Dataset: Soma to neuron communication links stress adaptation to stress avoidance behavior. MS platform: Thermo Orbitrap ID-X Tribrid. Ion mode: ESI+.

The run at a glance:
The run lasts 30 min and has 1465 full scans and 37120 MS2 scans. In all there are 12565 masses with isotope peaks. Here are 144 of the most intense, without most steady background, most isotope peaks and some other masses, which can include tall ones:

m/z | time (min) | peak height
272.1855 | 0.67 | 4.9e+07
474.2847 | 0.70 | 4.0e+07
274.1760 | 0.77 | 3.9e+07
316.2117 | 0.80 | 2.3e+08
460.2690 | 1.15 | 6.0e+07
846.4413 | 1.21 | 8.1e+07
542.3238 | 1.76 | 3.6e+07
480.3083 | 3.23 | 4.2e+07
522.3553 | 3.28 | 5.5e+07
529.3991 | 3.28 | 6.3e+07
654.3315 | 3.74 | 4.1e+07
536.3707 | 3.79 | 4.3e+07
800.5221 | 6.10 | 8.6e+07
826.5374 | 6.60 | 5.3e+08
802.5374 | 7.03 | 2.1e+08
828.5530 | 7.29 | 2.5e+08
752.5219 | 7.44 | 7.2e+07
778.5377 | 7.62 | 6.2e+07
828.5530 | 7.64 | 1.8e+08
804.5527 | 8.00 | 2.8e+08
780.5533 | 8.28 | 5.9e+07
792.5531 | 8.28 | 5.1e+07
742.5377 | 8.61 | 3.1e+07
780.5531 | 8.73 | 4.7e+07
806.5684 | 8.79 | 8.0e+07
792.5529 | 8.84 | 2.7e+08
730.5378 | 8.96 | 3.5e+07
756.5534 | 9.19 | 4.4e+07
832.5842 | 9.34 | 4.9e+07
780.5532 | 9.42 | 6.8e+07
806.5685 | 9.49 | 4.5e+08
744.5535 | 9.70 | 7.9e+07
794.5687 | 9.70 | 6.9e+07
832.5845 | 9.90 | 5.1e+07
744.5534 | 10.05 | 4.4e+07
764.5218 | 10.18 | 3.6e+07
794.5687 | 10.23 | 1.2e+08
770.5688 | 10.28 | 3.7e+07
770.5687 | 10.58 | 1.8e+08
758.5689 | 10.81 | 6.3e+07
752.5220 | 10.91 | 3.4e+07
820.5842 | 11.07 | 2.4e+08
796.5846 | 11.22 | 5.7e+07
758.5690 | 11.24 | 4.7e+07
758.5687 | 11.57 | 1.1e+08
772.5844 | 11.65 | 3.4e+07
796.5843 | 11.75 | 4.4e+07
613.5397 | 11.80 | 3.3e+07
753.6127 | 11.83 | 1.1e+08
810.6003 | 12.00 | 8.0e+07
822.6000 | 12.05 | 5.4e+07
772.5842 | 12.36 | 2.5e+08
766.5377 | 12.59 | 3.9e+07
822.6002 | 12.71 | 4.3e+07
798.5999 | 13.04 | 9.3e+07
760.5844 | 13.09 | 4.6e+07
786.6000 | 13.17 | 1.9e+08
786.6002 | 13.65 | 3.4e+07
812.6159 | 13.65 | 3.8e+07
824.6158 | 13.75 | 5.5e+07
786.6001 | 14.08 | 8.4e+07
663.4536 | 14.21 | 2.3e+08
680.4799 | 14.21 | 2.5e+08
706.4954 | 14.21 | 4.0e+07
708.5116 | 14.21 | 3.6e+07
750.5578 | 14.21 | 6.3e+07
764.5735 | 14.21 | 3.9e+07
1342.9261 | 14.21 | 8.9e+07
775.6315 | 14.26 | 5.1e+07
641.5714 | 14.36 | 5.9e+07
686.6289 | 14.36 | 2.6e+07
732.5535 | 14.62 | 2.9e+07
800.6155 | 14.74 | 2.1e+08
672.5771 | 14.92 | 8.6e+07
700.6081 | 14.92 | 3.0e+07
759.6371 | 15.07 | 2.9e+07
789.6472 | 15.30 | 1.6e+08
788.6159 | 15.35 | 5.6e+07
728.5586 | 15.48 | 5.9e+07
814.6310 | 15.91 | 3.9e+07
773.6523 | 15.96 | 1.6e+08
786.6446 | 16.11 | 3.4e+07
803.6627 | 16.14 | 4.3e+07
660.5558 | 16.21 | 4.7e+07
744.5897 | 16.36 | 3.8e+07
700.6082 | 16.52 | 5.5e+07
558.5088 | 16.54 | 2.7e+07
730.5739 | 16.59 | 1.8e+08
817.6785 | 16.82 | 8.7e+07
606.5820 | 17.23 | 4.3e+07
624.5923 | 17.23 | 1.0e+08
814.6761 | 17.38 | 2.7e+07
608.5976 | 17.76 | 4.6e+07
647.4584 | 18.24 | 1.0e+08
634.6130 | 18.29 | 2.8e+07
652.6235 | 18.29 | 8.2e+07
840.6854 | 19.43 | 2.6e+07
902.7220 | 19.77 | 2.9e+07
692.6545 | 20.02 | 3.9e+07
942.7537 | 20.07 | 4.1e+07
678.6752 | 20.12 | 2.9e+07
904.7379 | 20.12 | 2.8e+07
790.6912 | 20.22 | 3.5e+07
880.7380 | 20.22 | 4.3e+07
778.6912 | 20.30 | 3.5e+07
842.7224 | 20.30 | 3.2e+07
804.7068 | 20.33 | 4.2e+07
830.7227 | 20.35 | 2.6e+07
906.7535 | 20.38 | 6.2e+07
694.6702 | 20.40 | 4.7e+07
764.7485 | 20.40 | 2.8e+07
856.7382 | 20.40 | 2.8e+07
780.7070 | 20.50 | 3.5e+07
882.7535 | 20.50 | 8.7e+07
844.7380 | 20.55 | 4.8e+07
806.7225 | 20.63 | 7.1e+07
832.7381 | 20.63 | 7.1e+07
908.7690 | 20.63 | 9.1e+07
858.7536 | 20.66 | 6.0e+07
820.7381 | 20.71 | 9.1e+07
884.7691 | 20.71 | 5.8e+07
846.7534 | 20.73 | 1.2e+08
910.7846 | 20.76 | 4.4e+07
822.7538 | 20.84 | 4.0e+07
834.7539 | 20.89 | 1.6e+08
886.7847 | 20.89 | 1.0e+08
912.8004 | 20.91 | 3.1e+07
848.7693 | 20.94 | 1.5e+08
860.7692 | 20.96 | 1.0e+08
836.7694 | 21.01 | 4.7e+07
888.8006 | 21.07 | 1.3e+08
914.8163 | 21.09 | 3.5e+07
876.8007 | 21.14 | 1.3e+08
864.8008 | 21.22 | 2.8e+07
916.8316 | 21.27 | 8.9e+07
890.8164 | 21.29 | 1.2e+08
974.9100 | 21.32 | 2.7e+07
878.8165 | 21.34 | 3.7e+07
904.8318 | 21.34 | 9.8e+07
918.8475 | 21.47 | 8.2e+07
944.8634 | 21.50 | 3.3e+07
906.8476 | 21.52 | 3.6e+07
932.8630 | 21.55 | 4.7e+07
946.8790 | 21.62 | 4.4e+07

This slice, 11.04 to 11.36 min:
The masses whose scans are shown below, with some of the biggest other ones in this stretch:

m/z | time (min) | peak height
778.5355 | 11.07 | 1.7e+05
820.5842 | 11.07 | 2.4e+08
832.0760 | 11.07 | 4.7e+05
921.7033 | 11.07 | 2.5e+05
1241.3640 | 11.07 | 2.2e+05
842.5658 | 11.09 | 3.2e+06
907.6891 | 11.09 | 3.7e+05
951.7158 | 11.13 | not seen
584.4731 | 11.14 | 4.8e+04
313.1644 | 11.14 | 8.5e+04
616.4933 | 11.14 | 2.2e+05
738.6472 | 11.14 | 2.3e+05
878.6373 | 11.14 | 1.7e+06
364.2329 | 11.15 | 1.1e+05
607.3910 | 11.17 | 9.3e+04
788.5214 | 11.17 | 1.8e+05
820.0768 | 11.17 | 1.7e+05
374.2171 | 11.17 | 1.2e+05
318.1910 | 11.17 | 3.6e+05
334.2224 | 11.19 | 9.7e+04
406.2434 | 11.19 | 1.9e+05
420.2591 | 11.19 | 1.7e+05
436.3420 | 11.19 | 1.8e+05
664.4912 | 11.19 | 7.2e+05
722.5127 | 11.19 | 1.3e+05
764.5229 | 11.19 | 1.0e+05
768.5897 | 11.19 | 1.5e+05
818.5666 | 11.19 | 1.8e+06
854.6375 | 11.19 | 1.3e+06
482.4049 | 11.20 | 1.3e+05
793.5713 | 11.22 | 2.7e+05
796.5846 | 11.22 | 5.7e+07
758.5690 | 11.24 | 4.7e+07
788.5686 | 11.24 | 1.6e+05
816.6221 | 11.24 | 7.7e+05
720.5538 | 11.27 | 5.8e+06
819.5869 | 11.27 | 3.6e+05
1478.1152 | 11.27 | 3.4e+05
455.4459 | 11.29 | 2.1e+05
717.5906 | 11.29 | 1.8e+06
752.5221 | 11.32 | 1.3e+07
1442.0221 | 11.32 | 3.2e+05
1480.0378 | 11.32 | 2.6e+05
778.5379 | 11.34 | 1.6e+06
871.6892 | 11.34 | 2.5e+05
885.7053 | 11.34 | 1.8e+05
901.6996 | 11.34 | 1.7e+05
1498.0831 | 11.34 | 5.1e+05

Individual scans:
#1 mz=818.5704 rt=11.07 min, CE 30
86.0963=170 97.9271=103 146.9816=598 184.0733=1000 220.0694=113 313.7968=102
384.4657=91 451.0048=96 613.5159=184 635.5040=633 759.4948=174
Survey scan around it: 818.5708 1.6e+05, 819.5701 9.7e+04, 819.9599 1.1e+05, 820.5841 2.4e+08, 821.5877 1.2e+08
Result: The ion is C45H82NNaO8P+. Estimated probability 0.97.
Peaks:
- m/z 86.0963 C5H12N+
- m/z 146.9816 C2H5NaO4P+
- m/z 220.0694 C10H13NaO4+•

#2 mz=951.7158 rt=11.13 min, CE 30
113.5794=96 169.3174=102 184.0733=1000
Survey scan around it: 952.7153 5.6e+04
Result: Tentatively the lipid PC 46:6;O (C54H96NO9P, [M+NH4]+). A better scan would help confirm this. Estimated probability 0.67.
Peaks:
- m/z 184.0733 C5H15NO4P+

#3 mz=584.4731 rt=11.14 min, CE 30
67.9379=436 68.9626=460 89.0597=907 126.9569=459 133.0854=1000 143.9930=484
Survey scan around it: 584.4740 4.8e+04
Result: Ion C30H66NO9+, likely [M+NH4]+ of C30H62O9; structure open. Estimated probability 0.74.
Peaks:
- m/z 89.0597 C4H9O2+
- m/z 133.0854 C6H13O3+
Possible structures for C30H62O9 [M+NH4]+ (probability):
- CCCCCCCCCCCCCCOCCOCCOCCOCCOCCOCCOCCOCCO, p=0.46
- something else, p=0.54

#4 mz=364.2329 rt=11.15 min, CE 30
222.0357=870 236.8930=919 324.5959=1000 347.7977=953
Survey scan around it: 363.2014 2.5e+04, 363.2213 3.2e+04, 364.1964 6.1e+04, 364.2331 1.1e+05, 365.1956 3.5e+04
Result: Tentative composition C17H34NO7+. This ion alone may not settle the call. Much of the strong signal is not assigned to this ion.

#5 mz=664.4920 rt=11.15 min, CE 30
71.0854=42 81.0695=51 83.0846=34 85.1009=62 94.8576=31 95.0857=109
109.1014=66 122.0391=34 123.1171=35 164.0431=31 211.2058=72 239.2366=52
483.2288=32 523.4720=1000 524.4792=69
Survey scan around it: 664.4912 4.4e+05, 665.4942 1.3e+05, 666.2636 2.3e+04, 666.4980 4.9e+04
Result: Level 3: PE 30:0 | C35H70NO8P | [M+H]+. Sum composition; the individual chains are not resolved.
Peaks:
- m/z 71.0854 C5H11+
- m/z 81.0695 C6H9+
- m/z 85.1009 C6H13+
- m/z 95.0857 C7H11+
- m/z 109.1014 C8H13+
- m/z 211.2058 C14H27O+
- m/z 239.2366 C16H31O+
- m/z 523.4720 C33H63O4+ loss of C2H8NO4P

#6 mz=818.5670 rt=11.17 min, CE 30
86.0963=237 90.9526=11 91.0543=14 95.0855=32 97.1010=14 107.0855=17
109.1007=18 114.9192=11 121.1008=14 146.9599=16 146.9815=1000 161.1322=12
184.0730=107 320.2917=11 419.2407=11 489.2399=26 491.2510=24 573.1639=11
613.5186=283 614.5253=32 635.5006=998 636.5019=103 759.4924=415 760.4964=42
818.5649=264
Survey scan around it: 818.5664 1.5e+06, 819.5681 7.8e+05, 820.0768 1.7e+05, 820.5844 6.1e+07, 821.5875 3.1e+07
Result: Tentative composition C45H82NNaO8P+. Estimated probability 0.61. Class: Glycerophospholipids.
Peaks:
- m/z 86.0963 C5H12N+
- m/z 146.9815 C2H5NaO4P+
- m/z 613.5186 C40H69O4+
- m/z 759.4924 C42H73NaO8P+ loss of C3H9N
- m/z 818.5649 C45H82NNaO8P+ precursor

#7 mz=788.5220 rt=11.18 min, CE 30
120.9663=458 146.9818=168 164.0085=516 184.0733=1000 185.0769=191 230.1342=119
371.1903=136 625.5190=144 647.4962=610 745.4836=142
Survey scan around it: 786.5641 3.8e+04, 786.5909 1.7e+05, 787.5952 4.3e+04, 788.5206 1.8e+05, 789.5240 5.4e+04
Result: Tentative composition C43H76NNaO8P+. A better scan would help confirm this. Estimated probability 0.82.
Peaks:
- m/z 146.9818 C2H5NaO4P+
- m/z 164.0085 C2H8NNaO4P+
- m/z 625.5190 C41H69O4+ loss of C2H7NNaO4P

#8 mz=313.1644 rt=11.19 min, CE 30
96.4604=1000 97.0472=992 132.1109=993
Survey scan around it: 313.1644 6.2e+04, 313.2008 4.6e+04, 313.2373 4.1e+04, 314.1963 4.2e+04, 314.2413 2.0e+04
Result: Tentative composition C16H25O6+. This ion alone may not settle the call. Much of the strong signal is not assigned to this ion. The spectrum may be mixed.

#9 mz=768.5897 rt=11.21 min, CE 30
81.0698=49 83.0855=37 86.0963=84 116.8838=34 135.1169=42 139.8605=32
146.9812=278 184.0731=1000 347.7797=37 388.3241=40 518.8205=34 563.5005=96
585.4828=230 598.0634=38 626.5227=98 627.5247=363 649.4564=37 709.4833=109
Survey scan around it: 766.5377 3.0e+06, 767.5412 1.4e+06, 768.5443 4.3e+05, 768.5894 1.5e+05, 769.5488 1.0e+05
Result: Ion C44H83NO7P+, likely [M+H]+ of C44H82NO7P; structure open. Estimated probability 0.80. Class: Glycerophospholipids. The spectrum may be mixed.
Peaks:
- m/z 81.0698 C6H9+
- m/z 86.0963 C5H12N+
- m/z 135.1169 C10H15+
- m/z 184.0731 C5H15NO4P+
- m/z 563.5005 C36H67O4+

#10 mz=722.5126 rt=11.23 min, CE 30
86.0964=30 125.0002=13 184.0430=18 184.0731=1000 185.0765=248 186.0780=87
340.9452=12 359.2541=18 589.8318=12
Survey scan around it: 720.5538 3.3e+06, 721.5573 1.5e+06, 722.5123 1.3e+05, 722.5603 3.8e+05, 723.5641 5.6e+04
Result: The ion is C41H73NO7P+. Estimated probability 0.99. Class: Glycerophospholipids.
Peaks:
- m/z 184.0731 C5H15NO4P+

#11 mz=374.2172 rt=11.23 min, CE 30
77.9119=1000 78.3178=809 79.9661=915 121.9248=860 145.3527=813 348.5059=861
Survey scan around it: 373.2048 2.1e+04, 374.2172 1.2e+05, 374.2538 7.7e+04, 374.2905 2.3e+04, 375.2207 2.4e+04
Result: Tentative composition C18H32NO7+. A better scan would help confirm this. Much of the strong signal is not assigned to this ion.

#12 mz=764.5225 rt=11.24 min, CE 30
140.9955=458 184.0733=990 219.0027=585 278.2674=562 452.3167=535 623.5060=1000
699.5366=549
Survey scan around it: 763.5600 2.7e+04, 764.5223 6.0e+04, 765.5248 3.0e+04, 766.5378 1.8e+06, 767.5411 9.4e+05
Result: Tentative composition C43H75NO8P+.

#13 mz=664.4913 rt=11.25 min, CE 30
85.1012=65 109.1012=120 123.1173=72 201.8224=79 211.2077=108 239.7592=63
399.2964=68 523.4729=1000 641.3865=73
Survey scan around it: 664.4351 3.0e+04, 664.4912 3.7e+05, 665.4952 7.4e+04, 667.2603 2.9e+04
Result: Level 3: PE 30:0 | C35H70NO8P | [M+H]+.
Peaks:
- m/z 85.1012 C6H13+
- m/z 109.1012 C8H13+
- m/z 123.1173 C9H15+

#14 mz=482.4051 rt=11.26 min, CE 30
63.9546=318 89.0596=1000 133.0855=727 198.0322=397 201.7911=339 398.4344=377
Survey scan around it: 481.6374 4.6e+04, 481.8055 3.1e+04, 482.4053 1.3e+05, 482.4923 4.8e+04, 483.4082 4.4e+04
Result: Ion C25H56NO7+, likely [M+NH4]+ of C25H52O7; structure open. A better scan would help confirm this. Estimated probability 0.92.

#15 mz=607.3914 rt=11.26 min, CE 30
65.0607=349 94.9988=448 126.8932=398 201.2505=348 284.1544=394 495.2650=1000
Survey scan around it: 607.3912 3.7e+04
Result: Tentative composition C38H56O4P+. A better scan would help confirm this.

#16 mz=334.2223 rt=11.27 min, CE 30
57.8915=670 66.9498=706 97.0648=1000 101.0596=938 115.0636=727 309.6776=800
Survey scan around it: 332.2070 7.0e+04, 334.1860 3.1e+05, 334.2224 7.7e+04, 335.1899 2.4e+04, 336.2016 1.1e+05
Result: The ion is C16H32NO6+. A better scan would help confirm this. The spectrum may be mixed.

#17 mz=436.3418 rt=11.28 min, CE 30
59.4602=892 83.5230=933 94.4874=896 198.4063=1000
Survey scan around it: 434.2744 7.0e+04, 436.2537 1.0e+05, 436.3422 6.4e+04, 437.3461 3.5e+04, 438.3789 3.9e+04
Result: Tentative composition C26H46NO4+. A better scan would help confirm this. Much of the strong signal is not assigned to this ion. The spectrum may be mixed.

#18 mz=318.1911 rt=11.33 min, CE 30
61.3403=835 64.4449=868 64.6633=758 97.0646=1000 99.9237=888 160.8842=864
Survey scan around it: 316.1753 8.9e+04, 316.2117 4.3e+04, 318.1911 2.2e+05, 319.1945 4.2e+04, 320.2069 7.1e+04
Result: Tentative composition C15H28NO6+. A better scan would help confirm this. Much of the strong signal is not assigned to this ion.

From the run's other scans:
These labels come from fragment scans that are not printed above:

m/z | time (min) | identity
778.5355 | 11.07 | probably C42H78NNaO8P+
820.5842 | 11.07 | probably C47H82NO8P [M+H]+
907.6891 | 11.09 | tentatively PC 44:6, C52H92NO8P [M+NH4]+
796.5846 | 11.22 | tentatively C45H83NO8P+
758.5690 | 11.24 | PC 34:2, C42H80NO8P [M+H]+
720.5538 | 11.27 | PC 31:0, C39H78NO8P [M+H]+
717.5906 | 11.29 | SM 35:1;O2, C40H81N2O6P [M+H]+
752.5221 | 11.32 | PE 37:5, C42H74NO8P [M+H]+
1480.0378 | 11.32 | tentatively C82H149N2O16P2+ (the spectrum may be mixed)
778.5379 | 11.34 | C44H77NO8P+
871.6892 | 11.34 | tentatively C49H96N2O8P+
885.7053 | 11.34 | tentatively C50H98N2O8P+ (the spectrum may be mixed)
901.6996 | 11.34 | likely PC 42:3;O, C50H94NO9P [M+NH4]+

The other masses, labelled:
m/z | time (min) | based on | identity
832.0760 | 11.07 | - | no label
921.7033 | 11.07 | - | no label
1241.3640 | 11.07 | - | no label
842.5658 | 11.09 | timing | probably [M+Na]+ of the molecule that gives 820.5842 (C47H82NO8P)
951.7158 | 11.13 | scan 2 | tentatively PC 46:6;O, C54H96NO9P [M+NH4]+ (not in the survey scan, so doubtful)
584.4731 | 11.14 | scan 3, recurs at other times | probably C30H62O9 [M+NH4]+ (perhaps background, or a peak's tail)
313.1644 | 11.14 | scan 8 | tentatively C16H25O6+ (the spectrum may be mixed)
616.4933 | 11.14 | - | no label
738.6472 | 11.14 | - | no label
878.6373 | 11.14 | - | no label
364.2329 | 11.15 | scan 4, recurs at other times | tentatively C17H34NO7+ (the spectrum may be mixed) (perhaps background, or a peak's tail)
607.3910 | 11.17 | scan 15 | tentatively C38H56O4P+
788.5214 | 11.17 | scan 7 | tentatively C43H76NNaO8P+
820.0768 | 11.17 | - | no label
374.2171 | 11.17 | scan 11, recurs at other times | tentatively C18H32NO7+ (the spectrum may be mixed) (perhaps background, or a peak's tail)
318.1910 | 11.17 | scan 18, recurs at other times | tentatively C15H28NO6+ (the spectrum may be mixed) (perhaps background, or a peak's tail)
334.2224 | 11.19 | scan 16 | probably C16H32NO6+ (the spectrum may be mixed)
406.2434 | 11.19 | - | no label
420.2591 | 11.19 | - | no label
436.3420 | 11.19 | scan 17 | tentatively C26H46NO4+ (the spectrum may be mixed)
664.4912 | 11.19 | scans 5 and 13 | PE 30:0, C35H70NO8P [M+H]+
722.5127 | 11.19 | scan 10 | C41H73NO7P+
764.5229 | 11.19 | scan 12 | tentatively C43H75NO8P+
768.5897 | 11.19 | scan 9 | probably C44H82NO7P [M+H]+ (the spectrum may be mixed)
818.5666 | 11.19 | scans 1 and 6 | C45H82NNaO8P+
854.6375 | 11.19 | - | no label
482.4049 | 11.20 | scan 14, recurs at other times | probably C25H52O7 [M+NH4]+ (perhaps background, or a peak's tail)
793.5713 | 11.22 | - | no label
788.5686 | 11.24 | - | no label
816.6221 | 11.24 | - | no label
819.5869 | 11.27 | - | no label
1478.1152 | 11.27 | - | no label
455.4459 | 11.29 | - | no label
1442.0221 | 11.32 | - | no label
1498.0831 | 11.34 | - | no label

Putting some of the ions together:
- At 11.07 min, 2 masses probably come from one molecule, C47H82NO8P: 820.5842 [M+H]+ and 842.5658 [M+Na]+.